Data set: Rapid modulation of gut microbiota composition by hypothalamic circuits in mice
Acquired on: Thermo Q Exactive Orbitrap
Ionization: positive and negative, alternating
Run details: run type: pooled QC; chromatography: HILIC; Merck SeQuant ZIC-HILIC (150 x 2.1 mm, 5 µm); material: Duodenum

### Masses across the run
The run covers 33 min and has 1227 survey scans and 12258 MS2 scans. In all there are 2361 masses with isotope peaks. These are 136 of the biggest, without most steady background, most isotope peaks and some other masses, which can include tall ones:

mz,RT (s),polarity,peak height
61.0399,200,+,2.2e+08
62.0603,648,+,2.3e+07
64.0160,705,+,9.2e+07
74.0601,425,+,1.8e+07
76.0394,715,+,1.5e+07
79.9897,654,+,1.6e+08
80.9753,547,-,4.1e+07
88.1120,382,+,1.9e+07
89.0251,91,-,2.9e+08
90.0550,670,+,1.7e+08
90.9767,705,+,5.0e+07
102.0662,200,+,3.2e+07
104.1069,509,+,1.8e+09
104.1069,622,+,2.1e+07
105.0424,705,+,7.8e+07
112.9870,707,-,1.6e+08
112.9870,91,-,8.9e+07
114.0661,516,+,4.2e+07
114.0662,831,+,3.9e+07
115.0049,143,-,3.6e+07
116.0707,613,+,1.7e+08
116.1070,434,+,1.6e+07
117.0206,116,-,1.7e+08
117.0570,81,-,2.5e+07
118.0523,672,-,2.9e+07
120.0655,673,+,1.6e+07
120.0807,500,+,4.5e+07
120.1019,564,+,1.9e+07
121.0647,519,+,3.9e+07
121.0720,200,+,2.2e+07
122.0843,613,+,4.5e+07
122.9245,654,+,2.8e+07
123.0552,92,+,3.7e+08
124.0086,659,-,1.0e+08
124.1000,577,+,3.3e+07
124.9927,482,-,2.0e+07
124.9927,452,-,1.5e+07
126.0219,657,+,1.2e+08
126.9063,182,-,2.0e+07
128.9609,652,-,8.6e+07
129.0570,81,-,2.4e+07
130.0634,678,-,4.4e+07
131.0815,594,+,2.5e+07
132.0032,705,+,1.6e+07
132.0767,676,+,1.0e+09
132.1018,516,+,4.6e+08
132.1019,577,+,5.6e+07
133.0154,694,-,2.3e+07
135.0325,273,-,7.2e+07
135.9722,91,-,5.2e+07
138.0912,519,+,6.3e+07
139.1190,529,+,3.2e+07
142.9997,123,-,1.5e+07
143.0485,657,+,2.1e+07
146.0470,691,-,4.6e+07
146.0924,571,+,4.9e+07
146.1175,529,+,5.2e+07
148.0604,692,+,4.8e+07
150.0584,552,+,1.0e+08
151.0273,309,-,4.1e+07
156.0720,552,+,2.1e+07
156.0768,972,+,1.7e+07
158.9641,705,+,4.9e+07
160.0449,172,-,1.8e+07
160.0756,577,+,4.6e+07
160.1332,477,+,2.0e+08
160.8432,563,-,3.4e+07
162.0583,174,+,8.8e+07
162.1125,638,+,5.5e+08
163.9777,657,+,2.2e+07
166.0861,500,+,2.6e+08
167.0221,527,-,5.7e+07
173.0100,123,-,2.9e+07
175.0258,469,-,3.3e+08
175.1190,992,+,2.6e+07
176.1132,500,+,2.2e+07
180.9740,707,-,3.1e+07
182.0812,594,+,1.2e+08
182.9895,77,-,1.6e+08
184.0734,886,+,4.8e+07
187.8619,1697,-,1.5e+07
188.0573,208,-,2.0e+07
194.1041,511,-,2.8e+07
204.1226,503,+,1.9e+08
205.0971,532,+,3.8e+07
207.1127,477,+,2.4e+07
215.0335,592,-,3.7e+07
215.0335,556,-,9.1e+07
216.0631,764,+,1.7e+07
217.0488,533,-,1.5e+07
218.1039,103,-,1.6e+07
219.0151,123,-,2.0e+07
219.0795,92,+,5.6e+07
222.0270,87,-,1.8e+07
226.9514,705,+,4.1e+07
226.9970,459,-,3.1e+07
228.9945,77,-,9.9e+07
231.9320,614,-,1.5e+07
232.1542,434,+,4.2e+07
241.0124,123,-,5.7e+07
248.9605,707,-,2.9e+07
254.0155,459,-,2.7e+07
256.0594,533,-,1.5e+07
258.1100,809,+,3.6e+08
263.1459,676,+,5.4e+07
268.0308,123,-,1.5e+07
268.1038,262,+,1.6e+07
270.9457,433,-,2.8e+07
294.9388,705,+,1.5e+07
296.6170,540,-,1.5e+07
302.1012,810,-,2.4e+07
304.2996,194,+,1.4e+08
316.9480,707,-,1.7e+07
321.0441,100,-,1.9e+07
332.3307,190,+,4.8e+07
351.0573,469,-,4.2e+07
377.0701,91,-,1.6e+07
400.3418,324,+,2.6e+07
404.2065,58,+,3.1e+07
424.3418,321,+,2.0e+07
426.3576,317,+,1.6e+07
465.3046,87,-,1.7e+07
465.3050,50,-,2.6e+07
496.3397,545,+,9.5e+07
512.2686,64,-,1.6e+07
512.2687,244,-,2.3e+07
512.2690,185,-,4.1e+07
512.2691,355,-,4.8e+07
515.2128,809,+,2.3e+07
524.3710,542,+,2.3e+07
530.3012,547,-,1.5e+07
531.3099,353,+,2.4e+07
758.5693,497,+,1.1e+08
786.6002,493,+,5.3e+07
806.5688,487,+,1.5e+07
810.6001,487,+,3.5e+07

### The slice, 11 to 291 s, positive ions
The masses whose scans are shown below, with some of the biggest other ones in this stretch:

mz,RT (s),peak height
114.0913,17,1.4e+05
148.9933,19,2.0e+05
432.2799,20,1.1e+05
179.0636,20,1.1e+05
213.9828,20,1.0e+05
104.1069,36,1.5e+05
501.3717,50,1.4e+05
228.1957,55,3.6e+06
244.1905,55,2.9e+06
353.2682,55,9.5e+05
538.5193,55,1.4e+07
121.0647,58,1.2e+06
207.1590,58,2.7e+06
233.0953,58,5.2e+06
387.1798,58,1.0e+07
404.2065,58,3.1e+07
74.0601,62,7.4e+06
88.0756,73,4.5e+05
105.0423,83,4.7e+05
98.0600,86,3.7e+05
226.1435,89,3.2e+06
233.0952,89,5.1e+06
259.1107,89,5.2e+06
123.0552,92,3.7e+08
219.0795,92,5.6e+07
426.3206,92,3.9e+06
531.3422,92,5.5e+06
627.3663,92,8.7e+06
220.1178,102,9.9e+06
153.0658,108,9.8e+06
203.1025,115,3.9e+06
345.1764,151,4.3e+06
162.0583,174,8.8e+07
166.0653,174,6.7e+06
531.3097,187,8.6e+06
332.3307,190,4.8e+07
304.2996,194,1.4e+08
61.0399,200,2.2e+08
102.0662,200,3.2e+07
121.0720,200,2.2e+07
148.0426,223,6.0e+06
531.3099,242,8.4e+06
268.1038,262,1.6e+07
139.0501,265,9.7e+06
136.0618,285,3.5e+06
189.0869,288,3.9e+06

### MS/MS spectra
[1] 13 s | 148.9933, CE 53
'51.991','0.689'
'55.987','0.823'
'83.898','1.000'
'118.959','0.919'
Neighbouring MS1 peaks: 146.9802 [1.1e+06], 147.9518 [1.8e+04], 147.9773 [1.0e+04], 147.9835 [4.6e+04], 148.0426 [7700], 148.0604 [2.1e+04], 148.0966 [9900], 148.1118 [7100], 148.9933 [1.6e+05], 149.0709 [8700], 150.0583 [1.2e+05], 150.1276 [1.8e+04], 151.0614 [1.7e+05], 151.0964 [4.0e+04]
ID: Reads as inorganic or metal-containing ion. Confidence 0.65.

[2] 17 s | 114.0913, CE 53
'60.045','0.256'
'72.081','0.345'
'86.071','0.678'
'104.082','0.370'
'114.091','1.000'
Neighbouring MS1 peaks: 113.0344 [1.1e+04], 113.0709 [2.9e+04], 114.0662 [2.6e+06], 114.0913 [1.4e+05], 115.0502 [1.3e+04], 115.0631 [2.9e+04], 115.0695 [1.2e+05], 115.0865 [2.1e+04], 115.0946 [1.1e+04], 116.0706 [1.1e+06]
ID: Neutral losses: C2H2O to 72.081. Peaks explained: 72.081 C4H10N+, 60.045 C2H6NO+. Likely formula C6H11NO ([M+H]+, ion C6H12NO+). The spectrum may be mixed.

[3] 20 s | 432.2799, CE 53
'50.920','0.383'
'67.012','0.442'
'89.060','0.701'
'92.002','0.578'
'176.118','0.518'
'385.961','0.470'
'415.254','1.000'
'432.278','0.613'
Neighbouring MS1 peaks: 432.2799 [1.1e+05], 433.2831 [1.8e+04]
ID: Neutral losses: NH3 to 415.254. Best ion formula, uncertain: C18H42NO10+. A better scan would help confirm this.

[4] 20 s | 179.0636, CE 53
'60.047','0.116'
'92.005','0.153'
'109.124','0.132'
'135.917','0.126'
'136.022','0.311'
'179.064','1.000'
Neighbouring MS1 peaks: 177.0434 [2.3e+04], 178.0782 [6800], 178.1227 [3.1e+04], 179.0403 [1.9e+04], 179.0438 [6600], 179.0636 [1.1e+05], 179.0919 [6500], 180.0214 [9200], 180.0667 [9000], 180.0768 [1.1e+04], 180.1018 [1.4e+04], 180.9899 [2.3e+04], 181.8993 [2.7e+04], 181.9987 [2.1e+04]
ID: Best ion formula, uncertain: C9H11N2S+. A better scan would help confirm this.

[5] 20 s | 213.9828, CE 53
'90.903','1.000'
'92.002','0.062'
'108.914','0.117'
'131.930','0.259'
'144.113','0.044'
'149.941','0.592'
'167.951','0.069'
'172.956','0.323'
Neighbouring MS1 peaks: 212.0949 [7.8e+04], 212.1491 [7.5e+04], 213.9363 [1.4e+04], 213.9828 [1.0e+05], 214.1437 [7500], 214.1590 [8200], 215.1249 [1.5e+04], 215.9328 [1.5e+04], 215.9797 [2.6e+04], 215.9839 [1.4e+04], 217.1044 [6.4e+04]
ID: Reads as inorganic or metal-containing ion. Confidence 0.80.

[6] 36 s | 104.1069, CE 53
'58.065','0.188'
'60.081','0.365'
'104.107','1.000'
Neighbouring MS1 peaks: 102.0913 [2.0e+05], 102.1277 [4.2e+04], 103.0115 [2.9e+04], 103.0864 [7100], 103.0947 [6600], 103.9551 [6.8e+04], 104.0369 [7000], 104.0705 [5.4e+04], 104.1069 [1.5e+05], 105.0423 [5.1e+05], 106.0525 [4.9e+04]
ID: Neutral losses: C2H6O to 58.065. Peaks explained: 60.081 C3H10N+, 58.065 C3H8N+. Tentatively Choline, C[N+](C)(C)CCO or a related isomer (C5H14NO, [M]+). Confidence 0.62.
Ranked candidates for C5H14NO [M]+: Choline, C[N+](C)(C)CCO: 0.47 | other: 0.53

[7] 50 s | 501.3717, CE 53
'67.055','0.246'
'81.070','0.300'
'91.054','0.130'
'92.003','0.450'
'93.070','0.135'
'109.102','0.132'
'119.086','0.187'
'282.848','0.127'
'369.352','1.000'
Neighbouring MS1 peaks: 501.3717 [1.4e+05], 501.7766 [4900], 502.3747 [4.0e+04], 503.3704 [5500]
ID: Low-mass fragments fit 119.086 C9H11+, 93.070 C7H9+, 91.054 C7H7+, 81.070 C6H9+, 67.055 C5H7+. No confident formula. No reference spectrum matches.

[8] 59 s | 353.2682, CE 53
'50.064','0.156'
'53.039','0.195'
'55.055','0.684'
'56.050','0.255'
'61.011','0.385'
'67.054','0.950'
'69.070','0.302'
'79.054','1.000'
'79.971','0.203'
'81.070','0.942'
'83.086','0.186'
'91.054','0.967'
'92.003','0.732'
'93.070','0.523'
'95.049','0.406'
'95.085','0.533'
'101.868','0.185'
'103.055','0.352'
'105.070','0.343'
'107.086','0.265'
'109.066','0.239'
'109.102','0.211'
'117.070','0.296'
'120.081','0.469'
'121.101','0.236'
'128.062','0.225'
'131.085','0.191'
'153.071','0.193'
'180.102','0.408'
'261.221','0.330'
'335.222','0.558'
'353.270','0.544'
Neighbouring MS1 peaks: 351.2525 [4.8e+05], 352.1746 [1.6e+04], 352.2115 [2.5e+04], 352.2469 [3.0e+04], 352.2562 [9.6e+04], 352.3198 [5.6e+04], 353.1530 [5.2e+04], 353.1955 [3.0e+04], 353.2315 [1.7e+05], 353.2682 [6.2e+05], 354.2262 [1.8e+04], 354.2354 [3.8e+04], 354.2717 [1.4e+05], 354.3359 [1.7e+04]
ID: Low-mass fragments fit 91.054 C7H7+, 81.070 C6H9+, 79.054 C6H7+, 67.054 C5H7+, 55.055 C4H7+. No confident formula. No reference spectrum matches.

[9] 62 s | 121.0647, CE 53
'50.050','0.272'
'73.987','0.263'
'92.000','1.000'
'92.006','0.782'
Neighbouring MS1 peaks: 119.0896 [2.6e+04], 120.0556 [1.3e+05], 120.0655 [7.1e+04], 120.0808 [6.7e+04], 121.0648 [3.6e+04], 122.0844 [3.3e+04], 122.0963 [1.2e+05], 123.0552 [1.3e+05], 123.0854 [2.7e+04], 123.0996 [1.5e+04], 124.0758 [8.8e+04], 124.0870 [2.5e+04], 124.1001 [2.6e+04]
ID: Best ion formula, uncertain: C8H9O+. Possibly formed in the source. Much of the strong signal is not assigned to this ion.

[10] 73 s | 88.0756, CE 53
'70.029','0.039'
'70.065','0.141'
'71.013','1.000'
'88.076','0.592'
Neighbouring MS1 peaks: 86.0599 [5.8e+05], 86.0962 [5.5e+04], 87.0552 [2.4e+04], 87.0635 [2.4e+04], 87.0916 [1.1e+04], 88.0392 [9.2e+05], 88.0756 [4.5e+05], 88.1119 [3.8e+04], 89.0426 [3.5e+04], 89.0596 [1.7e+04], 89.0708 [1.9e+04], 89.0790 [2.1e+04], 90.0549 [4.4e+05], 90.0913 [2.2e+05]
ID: Best ion formula, uncertain: C4H10NO+. A better scan would help confirm this. Much of the strong signal is not assigned to this ion. The spectrum may be mixed.

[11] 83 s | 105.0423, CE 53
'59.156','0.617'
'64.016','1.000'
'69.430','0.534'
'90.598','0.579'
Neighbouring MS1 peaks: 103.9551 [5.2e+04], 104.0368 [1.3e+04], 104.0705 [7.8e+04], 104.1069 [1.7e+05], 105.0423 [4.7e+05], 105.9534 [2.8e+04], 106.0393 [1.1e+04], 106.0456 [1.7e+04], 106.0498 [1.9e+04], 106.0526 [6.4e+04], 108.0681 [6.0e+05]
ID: Ion formula C4H6N2Na+; adduct and structure open. Another ion of the same compound would help confirm this. Much of the strong signal is not assigned to this ion.

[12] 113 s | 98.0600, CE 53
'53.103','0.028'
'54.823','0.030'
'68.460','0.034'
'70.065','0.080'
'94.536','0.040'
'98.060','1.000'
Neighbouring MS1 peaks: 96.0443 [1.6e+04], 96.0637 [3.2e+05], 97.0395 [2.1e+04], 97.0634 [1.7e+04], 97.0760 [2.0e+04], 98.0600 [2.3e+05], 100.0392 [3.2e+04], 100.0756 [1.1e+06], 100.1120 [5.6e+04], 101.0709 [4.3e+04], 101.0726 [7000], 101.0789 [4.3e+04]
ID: Neutral losses: CO to 70.065. Ion formula C5H8NO+; adduct and structure open. A better scan would help confirm this.

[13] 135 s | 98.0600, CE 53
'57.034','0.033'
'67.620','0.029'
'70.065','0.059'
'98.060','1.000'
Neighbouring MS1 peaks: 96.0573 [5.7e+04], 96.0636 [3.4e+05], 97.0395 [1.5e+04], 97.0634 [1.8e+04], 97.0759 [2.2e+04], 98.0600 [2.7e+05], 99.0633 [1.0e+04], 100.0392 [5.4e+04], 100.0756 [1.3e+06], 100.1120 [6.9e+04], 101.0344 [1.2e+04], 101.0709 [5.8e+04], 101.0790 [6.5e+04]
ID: Neutral losses: CO to 70.065. Peaks explained: 70.065 C4H8N+, 57.034 C3H5O+. Ion formula C5H8NO+; adduct and structure open. Confidence 1.00.

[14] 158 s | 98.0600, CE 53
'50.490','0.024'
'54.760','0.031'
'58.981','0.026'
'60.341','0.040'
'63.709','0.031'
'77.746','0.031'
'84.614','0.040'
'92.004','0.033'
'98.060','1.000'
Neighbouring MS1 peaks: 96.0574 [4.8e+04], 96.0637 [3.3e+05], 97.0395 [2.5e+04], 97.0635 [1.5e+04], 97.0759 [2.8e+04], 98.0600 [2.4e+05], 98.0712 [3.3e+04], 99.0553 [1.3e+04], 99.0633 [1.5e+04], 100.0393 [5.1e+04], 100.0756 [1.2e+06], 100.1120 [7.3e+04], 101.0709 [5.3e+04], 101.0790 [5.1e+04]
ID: Ion formula C5H8NO+; adduct and structure open. A better scan would help confirm this.

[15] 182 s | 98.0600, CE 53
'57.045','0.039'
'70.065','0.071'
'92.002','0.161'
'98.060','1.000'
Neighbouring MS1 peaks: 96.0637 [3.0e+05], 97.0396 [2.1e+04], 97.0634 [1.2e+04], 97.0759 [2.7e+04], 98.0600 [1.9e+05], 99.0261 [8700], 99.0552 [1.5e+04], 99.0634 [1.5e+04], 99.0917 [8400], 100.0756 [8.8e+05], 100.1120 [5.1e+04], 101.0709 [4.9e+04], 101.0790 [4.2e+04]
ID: Neutral losses: CO to 70.065. Best ion formula, uncertain: C5H8NO+.

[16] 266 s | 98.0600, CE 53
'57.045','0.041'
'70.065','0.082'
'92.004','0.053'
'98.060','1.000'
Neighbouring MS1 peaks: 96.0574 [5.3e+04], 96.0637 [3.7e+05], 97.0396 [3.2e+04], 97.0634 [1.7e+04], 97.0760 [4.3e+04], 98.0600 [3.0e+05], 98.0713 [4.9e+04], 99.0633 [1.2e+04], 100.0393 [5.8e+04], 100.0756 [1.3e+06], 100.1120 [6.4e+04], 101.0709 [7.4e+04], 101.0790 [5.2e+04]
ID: Neutral losses: CO to 70.065. Best ion formula, uncertain: C5H8NO+.

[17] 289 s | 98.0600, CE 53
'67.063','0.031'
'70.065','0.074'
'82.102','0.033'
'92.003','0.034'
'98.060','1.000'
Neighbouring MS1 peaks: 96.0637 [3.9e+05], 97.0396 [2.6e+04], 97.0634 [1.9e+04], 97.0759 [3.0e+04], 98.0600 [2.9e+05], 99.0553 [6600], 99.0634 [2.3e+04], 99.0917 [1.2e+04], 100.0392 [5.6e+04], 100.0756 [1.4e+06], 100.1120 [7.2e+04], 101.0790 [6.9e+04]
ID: Neutral losses: CO to 70.065. Ion formula C5H8NO+; adduct and structure open.

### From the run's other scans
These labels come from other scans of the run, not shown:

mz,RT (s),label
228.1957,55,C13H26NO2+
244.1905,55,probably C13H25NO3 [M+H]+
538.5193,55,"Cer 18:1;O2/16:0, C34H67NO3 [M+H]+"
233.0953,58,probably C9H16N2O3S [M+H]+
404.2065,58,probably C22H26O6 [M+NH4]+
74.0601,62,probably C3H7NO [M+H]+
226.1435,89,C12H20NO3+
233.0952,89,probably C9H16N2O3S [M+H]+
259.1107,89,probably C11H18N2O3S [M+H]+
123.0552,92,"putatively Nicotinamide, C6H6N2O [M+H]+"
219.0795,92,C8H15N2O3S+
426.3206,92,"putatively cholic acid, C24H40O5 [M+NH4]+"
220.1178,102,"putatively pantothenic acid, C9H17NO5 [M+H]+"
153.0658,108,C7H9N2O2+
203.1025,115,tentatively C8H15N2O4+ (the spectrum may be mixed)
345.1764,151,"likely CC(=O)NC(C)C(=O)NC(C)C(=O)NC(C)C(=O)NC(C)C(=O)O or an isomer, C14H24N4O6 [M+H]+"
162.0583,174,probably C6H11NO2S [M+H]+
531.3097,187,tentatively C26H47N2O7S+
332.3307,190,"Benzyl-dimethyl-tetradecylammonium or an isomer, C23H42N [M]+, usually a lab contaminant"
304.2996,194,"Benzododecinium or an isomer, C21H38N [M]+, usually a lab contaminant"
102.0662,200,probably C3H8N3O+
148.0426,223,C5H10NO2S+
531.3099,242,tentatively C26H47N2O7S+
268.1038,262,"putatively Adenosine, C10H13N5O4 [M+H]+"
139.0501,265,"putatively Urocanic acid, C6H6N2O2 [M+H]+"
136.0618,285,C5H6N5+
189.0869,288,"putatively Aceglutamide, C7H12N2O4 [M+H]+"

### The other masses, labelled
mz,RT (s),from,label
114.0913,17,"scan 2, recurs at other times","probably C6H11NO [M+H]+ (the spectrum may be mixed) (perhaps background, or a peak's tail)"
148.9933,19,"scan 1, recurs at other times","probably an inorganic or metal-containing ion (perhaps background, or a peak's tail)"
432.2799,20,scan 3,tentatively C18H42NO10+
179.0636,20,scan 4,tentatively C9H11N2S+
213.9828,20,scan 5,probably an inorganic or metal-containing ion
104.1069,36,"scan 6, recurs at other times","tentatively Choline or an isomer, C5H14NO [M]+ (perhaps background, or a peak's tail)"
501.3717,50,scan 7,unknown
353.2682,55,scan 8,unknown
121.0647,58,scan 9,tentatively C8H9O+ (the spectrum may be mixed)
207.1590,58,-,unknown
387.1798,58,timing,probably [M+H]+ of the molecule that gives 404.2065 (C22H26O6)
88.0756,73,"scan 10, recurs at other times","tentatively C4H10NO+ (the spectrum may be mixed) (perhaps background, or a peak's tail)"
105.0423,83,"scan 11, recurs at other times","probably C4H6N2Na+ (the spectrum may be mixed) (perhaps background, or a peak's tail)"
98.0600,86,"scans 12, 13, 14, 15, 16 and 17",probably C5H8NO+
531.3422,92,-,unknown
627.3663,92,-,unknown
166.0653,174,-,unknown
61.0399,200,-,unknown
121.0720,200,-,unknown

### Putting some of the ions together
- At 58 s, 2 masses probably come from one molecule, C22H26O6: 404.2065 [M+NH4]+ and 387.1798 [M+H]+.